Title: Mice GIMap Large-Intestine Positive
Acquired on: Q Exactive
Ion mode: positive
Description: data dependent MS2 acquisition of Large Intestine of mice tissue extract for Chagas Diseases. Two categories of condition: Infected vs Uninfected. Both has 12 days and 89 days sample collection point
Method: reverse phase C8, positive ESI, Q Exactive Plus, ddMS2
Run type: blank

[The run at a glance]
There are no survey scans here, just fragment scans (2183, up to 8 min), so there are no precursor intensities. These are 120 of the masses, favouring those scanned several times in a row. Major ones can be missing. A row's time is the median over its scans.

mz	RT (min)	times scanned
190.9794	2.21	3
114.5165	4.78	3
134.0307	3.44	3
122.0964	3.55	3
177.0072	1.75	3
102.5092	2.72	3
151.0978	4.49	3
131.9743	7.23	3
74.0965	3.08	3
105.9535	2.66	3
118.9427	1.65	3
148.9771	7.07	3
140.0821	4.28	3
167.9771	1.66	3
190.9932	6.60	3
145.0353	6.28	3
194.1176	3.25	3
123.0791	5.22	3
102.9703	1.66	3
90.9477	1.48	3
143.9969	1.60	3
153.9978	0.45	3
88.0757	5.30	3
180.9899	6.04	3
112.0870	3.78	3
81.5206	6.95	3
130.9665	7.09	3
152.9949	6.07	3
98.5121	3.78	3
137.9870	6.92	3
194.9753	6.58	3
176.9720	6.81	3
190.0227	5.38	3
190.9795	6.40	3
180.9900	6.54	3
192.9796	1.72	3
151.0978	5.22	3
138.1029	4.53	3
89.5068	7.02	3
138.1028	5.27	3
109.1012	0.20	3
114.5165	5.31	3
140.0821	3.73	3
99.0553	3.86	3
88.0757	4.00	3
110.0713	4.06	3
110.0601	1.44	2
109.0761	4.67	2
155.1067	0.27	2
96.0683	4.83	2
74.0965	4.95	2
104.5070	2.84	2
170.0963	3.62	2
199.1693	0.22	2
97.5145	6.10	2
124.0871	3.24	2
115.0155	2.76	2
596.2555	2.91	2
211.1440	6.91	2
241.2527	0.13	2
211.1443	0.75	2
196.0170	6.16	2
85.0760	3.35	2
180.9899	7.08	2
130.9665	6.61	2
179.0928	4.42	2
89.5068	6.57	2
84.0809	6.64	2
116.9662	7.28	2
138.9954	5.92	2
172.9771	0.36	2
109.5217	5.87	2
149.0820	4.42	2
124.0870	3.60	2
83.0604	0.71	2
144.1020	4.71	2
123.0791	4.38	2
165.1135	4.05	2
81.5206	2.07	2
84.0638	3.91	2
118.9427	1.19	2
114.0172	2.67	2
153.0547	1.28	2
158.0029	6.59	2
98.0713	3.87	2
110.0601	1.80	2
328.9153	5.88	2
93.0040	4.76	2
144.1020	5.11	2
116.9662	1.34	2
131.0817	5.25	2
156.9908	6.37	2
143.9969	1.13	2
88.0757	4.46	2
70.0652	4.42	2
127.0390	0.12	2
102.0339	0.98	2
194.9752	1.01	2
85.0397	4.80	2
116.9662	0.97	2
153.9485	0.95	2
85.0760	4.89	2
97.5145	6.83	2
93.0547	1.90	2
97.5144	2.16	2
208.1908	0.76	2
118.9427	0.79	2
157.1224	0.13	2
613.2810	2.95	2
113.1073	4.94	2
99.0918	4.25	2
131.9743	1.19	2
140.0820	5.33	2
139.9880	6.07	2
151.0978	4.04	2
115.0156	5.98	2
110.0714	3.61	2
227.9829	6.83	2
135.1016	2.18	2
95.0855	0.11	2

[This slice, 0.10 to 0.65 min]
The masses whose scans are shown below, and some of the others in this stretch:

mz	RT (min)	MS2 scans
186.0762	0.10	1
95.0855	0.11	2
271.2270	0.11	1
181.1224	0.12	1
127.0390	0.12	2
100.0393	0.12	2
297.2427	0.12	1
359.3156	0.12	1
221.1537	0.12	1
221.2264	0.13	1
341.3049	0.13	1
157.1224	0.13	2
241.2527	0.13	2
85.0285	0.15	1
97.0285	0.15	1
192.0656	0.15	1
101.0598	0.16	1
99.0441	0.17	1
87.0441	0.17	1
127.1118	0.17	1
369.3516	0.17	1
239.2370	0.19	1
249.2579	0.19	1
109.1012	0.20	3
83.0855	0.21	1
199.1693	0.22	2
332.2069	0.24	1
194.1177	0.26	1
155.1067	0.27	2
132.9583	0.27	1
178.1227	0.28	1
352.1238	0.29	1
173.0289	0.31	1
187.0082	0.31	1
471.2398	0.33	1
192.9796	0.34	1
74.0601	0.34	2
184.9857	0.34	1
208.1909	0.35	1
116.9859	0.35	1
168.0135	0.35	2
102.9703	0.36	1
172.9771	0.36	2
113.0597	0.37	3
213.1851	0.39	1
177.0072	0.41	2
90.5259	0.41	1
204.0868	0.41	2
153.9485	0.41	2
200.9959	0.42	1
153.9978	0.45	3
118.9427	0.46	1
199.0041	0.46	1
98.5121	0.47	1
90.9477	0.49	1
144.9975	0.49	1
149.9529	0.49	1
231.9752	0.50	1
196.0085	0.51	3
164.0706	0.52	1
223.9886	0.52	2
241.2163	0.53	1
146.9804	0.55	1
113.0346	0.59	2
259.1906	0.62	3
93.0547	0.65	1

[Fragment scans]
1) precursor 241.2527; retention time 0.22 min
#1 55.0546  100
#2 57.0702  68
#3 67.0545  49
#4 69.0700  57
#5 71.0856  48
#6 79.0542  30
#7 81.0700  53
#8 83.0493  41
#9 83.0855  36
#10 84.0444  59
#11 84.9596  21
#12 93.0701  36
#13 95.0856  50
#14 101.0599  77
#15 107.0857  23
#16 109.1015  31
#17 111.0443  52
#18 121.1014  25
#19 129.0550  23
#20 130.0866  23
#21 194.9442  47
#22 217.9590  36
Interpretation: By mass alone: 83.0855 C6H11+, 71.0856 C5H11+, 69.0700 C5H9+, 57.0702 C4H9+, 55.0546 C4H7+.

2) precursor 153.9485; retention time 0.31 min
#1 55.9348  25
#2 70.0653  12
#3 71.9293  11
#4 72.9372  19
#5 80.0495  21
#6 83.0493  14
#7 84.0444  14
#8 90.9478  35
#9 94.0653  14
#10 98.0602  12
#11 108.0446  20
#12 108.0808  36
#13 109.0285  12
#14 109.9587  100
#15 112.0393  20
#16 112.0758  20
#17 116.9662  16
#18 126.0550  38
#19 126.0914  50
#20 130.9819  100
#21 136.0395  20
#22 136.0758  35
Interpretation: Neutral losses: CO2 to 109.9587.

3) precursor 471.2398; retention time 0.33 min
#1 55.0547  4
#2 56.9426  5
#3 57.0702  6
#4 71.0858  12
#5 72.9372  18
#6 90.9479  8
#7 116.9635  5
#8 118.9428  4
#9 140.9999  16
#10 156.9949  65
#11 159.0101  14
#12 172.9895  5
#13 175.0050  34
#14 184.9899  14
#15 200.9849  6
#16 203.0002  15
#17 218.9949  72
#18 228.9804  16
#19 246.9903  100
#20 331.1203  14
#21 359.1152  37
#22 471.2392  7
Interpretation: By mass alone: 71.0858 C5H11+, 57.0702 C4H9+.

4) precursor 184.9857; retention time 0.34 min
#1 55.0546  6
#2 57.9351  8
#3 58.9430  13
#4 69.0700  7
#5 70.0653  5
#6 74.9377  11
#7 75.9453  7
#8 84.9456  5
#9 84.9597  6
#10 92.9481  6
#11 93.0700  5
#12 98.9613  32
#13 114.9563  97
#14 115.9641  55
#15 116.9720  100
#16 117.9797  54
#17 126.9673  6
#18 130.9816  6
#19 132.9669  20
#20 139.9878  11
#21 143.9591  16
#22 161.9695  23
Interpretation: Likely inorganic or metal-containing ion. Estimated probability 0.80.

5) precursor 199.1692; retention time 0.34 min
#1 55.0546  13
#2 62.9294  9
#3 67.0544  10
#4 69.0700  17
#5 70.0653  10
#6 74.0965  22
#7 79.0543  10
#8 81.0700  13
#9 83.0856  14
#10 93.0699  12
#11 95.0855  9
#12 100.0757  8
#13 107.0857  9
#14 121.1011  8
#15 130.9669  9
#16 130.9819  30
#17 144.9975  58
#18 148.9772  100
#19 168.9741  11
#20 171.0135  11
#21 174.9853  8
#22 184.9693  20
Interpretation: C12H23O2+; most likely C12H22O2 as [M+H]+. No structure assigned. Some main peaks are unassigned, so the spectrum may be mixed.

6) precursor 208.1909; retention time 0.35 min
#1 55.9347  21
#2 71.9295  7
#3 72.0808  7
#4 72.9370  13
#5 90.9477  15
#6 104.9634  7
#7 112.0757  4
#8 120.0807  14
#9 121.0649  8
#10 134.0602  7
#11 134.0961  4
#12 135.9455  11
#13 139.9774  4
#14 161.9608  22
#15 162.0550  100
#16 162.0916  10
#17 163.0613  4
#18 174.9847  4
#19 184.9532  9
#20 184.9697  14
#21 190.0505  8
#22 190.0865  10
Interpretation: No confident match or formula.

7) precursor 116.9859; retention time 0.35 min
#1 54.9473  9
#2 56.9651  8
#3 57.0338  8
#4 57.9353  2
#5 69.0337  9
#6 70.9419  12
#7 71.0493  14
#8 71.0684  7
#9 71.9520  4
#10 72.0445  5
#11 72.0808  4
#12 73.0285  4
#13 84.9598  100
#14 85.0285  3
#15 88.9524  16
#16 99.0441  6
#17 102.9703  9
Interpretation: Likely inorganic or metal-containing ion. Estimated probability 0.80.

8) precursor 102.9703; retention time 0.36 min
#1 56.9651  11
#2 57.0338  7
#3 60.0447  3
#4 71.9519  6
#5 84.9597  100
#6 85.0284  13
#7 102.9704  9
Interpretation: Neutral losses: H2O to 84.9597, CH2O2 to 56.9651.

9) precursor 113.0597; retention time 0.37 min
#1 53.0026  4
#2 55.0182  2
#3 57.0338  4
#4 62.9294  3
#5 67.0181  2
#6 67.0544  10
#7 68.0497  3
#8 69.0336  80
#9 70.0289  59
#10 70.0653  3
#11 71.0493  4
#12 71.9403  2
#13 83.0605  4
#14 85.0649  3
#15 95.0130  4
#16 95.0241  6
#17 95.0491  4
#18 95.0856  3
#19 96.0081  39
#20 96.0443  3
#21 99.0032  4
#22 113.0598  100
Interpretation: C6H9O2+; most likely C6H8O2 as [M+H]+. No structure assigned.

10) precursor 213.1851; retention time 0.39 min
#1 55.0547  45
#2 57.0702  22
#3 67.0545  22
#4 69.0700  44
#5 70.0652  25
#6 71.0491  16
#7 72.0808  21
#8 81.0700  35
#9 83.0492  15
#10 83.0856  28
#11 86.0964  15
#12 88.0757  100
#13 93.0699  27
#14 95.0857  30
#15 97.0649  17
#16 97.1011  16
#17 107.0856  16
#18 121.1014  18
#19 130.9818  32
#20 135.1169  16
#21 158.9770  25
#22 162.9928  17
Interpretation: By mass alone: 97.1011 C7H13+, 97.0649 C6H9O+, 95.0857 C7H11+, 83.0856 C6H11+, 83.0492 C5H7O+, 81.0700 C6H9+, 71.0491 C4H7O+, 69.0700 C5H9+, 67.0545 C5H7+, 57.0702 C4H9+, 55.0547 C4H7+.

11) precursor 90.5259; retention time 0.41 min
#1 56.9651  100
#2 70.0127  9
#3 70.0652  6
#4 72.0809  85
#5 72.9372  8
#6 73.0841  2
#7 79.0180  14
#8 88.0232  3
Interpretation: Not annotated.

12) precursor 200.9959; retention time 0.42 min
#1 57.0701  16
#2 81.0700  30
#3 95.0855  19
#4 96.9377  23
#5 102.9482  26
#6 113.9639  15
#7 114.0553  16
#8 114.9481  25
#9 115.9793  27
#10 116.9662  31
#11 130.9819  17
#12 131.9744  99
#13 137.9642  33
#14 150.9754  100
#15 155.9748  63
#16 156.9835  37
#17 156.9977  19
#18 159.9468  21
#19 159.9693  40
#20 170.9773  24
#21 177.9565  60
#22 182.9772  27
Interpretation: Likely inorganic or metal-containing ion. Estimated probability 0.80.

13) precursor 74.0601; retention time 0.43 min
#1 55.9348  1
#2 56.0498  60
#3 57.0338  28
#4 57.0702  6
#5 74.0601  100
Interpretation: Tentatively Aminoacetone, CC(=O)CN (C3H7NO, [M+H]+). Estimated probability 0.52.
Peaks:
- 74.0601 C3H8NO+ (precursor)
- 57.0338 C3H5O+ (NH3 lost)
- 56.0498 C3H6N+ (H2O lost)
Ranked candidates for C3H7NO [M+H]+:
- Aminoacetone, CC(=O)CN (0.52)
- other (0.48)

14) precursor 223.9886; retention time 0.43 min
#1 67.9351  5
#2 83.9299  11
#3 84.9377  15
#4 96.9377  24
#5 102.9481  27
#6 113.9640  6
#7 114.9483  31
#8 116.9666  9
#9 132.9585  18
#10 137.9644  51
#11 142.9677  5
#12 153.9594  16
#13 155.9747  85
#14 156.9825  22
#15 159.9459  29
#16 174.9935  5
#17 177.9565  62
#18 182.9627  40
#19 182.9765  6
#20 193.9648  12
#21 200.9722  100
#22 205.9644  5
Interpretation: Likely inorganic or metal-containing ion. This scan alone may not settle the call. Estimated probability 0.78.

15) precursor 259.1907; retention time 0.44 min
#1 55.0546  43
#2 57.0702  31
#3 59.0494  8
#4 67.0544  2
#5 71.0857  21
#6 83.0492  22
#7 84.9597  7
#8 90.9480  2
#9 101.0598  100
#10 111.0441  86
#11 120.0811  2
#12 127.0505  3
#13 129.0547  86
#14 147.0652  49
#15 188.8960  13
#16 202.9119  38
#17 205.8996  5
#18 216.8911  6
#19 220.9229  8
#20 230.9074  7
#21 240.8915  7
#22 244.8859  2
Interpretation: Likely Mono(2-ethylhexyl) adipate, CCCCC(CC)COC(=O)CCCCC(=O)O or a close isomer (C14H26O4, [M+H]+). Estimated probability 0.81. Likely class: Fatty Acyls.
Peaks:
- 147.0652 C6H11O4+
- 129.0547 C6H9O3+
- 111.0441 C6H7O2+
- 101.0598 C5H9O2+
- 83.0492 C5H7O+
- 71.0857 C5H11+
- 59.0494 C3H7O+
- 57.0702 C4H9+
- 55.0546 C4H7+
Ranked candidates for C14H26O4 [M+H]+:
- Mono(2-ethylhexyl) adipate, CCCCC(CC)COC(=O)CCCCC(=O)O (0.32)
- Diisobutyl adipate, CC(C)COC(=O)CCCCC(=O)OCC(C)C (0.04)
- other (0.64)

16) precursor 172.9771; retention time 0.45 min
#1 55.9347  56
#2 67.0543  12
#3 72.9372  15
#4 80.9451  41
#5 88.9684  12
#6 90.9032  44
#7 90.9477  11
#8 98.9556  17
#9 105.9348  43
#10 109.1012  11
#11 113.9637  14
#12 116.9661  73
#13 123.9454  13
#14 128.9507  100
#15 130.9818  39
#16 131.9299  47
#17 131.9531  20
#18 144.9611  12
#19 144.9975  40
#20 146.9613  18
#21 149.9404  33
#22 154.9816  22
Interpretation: Likely inorganic or metal-containing ion. Estimated probability 0.80.

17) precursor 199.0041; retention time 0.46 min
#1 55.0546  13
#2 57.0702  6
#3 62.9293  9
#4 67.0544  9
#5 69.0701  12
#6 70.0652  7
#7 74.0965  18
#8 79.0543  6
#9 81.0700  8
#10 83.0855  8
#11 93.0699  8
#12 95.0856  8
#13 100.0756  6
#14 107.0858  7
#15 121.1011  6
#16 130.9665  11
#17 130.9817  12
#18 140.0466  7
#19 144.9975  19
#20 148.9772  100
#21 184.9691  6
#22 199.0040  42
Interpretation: By mass alone: 79.0543 C6H7+.

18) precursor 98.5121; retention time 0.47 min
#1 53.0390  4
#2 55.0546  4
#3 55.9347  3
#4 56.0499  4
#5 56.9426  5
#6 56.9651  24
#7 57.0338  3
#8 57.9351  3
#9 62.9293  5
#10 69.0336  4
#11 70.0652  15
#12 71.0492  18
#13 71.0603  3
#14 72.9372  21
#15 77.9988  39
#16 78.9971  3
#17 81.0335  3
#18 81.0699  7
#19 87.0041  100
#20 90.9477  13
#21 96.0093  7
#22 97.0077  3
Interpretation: Not annotated.

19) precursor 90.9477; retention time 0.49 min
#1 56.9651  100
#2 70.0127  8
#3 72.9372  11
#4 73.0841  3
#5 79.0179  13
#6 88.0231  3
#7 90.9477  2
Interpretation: Neutral losses: H2O to 72.9372.

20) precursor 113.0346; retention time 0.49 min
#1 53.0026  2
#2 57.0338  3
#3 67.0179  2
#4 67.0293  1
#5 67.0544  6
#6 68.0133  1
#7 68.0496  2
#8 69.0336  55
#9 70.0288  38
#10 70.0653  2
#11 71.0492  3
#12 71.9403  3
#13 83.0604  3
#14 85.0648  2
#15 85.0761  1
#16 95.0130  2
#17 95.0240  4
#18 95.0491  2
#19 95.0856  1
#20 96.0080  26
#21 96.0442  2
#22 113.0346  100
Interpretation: Composition C4H5N2O2+; not identified further. Estimated probability 1.00. Likely class: Diazines.
Peaks:
- 113.0346 C4H5N2O2+ (precursor)
- 96.0080 C4H2NO2+ (NH3 lost)
- 95.0240 C4H3N2O+ (H2O lost)
- 70.0288 C3H4NO+ (HNCO lost)
- 57.0338 C3H5O+ (CN2O lost)
- 53.0026 C3HO+ (CH4N2O lost)

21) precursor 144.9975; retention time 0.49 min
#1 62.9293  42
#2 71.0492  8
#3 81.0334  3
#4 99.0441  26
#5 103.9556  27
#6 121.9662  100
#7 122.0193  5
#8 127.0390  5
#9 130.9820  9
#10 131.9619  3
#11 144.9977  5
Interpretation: Likely inorganic or metal-containing ion. This scan alone may not settle the call. Estimated probability 0.78.

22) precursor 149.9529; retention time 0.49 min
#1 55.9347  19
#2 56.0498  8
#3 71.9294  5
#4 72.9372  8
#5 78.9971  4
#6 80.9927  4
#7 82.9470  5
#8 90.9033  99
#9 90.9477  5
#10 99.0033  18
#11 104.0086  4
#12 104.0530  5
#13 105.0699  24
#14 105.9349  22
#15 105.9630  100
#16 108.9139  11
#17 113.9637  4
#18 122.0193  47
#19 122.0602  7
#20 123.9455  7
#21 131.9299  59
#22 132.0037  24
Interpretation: Neutral losses: CO2 to 105.9630.

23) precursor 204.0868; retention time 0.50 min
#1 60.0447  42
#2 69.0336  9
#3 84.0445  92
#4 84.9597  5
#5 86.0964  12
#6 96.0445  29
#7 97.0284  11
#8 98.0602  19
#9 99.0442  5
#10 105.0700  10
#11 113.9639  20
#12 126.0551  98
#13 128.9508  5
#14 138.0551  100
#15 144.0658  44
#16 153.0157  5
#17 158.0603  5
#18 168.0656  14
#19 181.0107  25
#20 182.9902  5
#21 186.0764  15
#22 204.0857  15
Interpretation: Likely N-acetylglucosamine, CC(=O)NC1C(O)OC(CO)C(O)C1O or a close isomer (C8H15NO6, [M+H-H2O]+). Estimated probability 0.74. Likely class: Organooxygen compounds.
Peaks:
- 204.0857 C8H14NO5+ (precursor)
- 186.0764 C8H12NO4+ (H2O lost)
- 168.0656 C8H10NO3+ (2 H2O lost)
- 144.0658 C6H10NO3+ (C2H4O2 lost)
- 138.0551 C7H8NO2+
- 126.0551 C6H8NO2+ (C2H6O3 lost)
- 99.0442 C5H7O2+
- 98.0602 C5H8NO+
- 97.0284 C5H5O2+
- 96.0445 C5H6NO+
- 86.0964 C5H12N+
- 84.0445 C4H6NO+
- 69.0336 C4H5O+
- 60.0447 C2H6NO+
Ranked candidates:
- N-acetylglucosamine, CC(=O)NC1C(O)OC(CO)C(O)C1O as [M+H-H2O]+ (0.28)
- N-Acetyl-glucopyranosylamine, CC(=O)NC1OC(CO)C(O)C(O)C1O as [M+H-H2O]+ (0.10)
- CC1=NC2C(O1)OC(CO)C(O)C2O as [M+H]+ (0.04)
- other (0.58)

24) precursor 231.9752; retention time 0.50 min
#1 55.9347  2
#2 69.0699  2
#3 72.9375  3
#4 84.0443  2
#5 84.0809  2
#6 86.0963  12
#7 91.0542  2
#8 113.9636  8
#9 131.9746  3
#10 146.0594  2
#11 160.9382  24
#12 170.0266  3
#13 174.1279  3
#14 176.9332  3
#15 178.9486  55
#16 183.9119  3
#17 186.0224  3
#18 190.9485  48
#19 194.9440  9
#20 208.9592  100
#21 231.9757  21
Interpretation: Likely inorganic or metal-containing ion. Estimated probability 0.80.

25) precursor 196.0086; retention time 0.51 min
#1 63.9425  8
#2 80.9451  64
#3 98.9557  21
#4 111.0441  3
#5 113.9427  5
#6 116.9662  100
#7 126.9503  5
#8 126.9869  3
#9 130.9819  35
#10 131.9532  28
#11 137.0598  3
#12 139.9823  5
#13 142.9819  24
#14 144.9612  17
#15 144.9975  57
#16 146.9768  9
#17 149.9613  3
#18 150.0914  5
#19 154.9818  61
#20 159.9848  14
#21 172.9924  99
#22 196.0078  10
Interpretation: Likely inorganic or metal-containing ion. Estimated probability 0.80.

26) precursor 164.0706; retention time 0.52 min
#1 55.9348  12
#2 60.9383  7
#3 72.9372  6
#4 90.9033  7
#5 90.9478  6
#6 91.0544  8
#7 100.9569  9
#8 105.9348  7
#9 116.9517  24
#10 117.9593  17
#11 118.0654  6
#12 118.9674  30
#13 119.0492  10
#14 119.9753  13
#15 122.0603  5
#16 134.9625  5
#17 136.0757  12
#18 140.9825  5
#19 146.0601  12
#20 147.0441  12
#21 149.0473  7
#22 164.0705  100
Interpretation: Tentative composition C9H10NO2+.

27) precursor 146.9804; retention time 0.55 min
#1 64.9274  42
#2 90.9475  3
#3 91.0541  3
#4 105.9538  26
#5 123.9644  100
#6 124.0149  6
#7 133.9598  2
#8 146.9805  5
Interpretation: Likely inorganic or metal-containing ion. Estimated probability 0.80.

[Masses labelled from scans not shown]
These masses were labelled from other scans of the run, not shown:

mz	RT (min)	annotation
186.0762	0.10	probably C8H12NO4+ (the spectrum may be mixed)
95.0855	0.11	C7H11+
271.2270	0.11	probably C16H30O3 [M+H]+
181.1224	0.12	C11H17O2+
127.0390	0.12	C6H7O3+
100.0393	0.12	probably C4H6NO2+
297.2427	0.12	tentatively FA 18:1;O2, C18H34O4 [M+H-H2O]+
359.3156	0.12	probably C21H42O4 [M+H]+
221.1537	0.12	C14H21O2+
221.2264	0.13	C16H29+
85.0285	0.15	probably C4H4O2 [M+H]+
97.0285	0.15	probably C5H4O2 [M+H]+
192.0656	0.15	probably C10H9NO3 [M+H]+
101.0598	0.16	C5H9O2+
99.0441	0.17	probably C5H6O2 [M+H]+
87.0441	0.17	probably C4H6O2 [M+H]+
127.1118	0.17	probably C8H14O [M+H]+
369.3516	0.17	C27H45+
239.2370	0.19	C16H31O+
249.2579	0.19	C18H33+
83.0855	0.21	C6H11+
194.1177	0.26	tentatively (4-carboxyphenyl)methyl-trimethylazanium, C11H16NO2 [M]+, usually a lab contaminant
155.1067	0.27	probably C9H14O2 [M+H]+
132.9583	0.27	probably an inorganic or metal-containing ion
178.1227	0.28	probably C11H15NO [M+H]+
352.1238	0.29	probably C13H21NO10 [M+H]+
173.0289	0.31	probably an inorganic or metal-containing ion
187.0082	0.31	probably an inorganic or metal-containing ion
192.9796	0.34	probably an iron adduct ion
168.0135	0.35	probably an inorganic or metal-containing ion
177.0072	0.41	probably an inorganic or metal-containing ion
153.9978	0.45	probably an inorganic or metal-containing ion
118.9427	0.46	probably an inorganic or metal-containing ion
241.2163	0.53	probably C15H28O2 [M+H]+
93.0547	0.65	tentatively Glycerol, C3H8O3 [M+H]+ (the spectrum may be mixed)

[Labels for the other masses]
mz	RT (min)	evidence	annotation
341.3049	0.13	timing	probably [M+H-H2O]+ of the molecule that gives 359.3156 (C21H42O4)
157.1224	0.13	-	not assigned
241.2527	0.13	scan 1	not assigned
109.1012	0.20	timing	probably [M+H-H2O]+ of the molecule that gives 127.1118 (C8H14O)
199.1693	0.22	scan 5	probably C12H22O2 [M+H]+ (the spectrum may be mixed)
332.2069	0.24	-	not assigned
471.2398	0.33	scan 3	not assigned
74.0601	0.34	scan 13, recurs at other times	tentatively Aminoacetone, C3H7NO [M+H]+ (perhaps background, or a peak's tail)
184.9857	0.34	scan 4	probably an inorganic or metal-containing ion
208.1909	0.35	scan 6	not assigned
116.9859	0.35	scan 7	probably an inorganic or metal-containing ion
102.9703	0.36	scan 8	not assigned
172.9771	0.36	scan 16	probably an inorganic or metal-containing ion
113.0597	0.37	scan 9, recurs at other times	probably C6H8O2 [M+H]+ (perhaps background, or a peak's tail)
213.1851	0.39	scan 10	not assigned
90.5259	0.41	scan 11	not assigned
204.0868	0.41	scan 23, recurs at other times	likely N-acetylglucosamine or an isomer, C8H15NO6 [M+H-H2O]+ (perhaps background, or a peak's tail)
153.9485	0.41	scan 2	not assigned
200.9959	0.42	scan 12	probably an inorganic or metal-containing ion
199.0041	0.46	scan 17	not assigned
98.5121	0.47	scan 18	not assigned
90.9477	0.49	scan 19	not assigned
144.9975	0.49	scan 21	probably an inorganic or metal-containing ion
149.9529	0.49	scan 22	not assigned
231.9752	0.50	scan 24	probably an inorganic or metal-containing ion
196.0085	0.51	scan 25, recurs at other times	probably an inorganic or metal-containing ion (perhaps background, or a peak's tail)
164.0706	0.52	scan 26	tentatively C9H10NO2+
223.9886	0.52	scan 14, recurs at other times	probably an inorganic or metal-containing ion (perhaps background, or a peak's tail)
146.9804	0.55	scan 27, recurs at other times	probably an inorganic or metal-containing ion (perhaps background, or a peak's tail)
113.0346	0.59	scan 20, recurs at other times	C4H5N2O2+ (perhaps background, or a peak's tail)
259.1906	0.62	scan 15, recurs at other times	likely Mono(2-ethylhexyl) adipate or an isomer, C14H26O4 [M+H]+, usually a lab contaminant (perhaps background, or a peak's tail)

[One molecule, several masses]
- At 0.12 min, 2 masses probably come from one molecule, C21H42O4: 359.3156 [M+H]+ and 341.3049 [M+H-H2O]+.
- At 0.17 min, 2 masses probably come from one molecule, C8H14O: 127.1118 [M+H]+ and 109.1012 [M+H-H2O]+.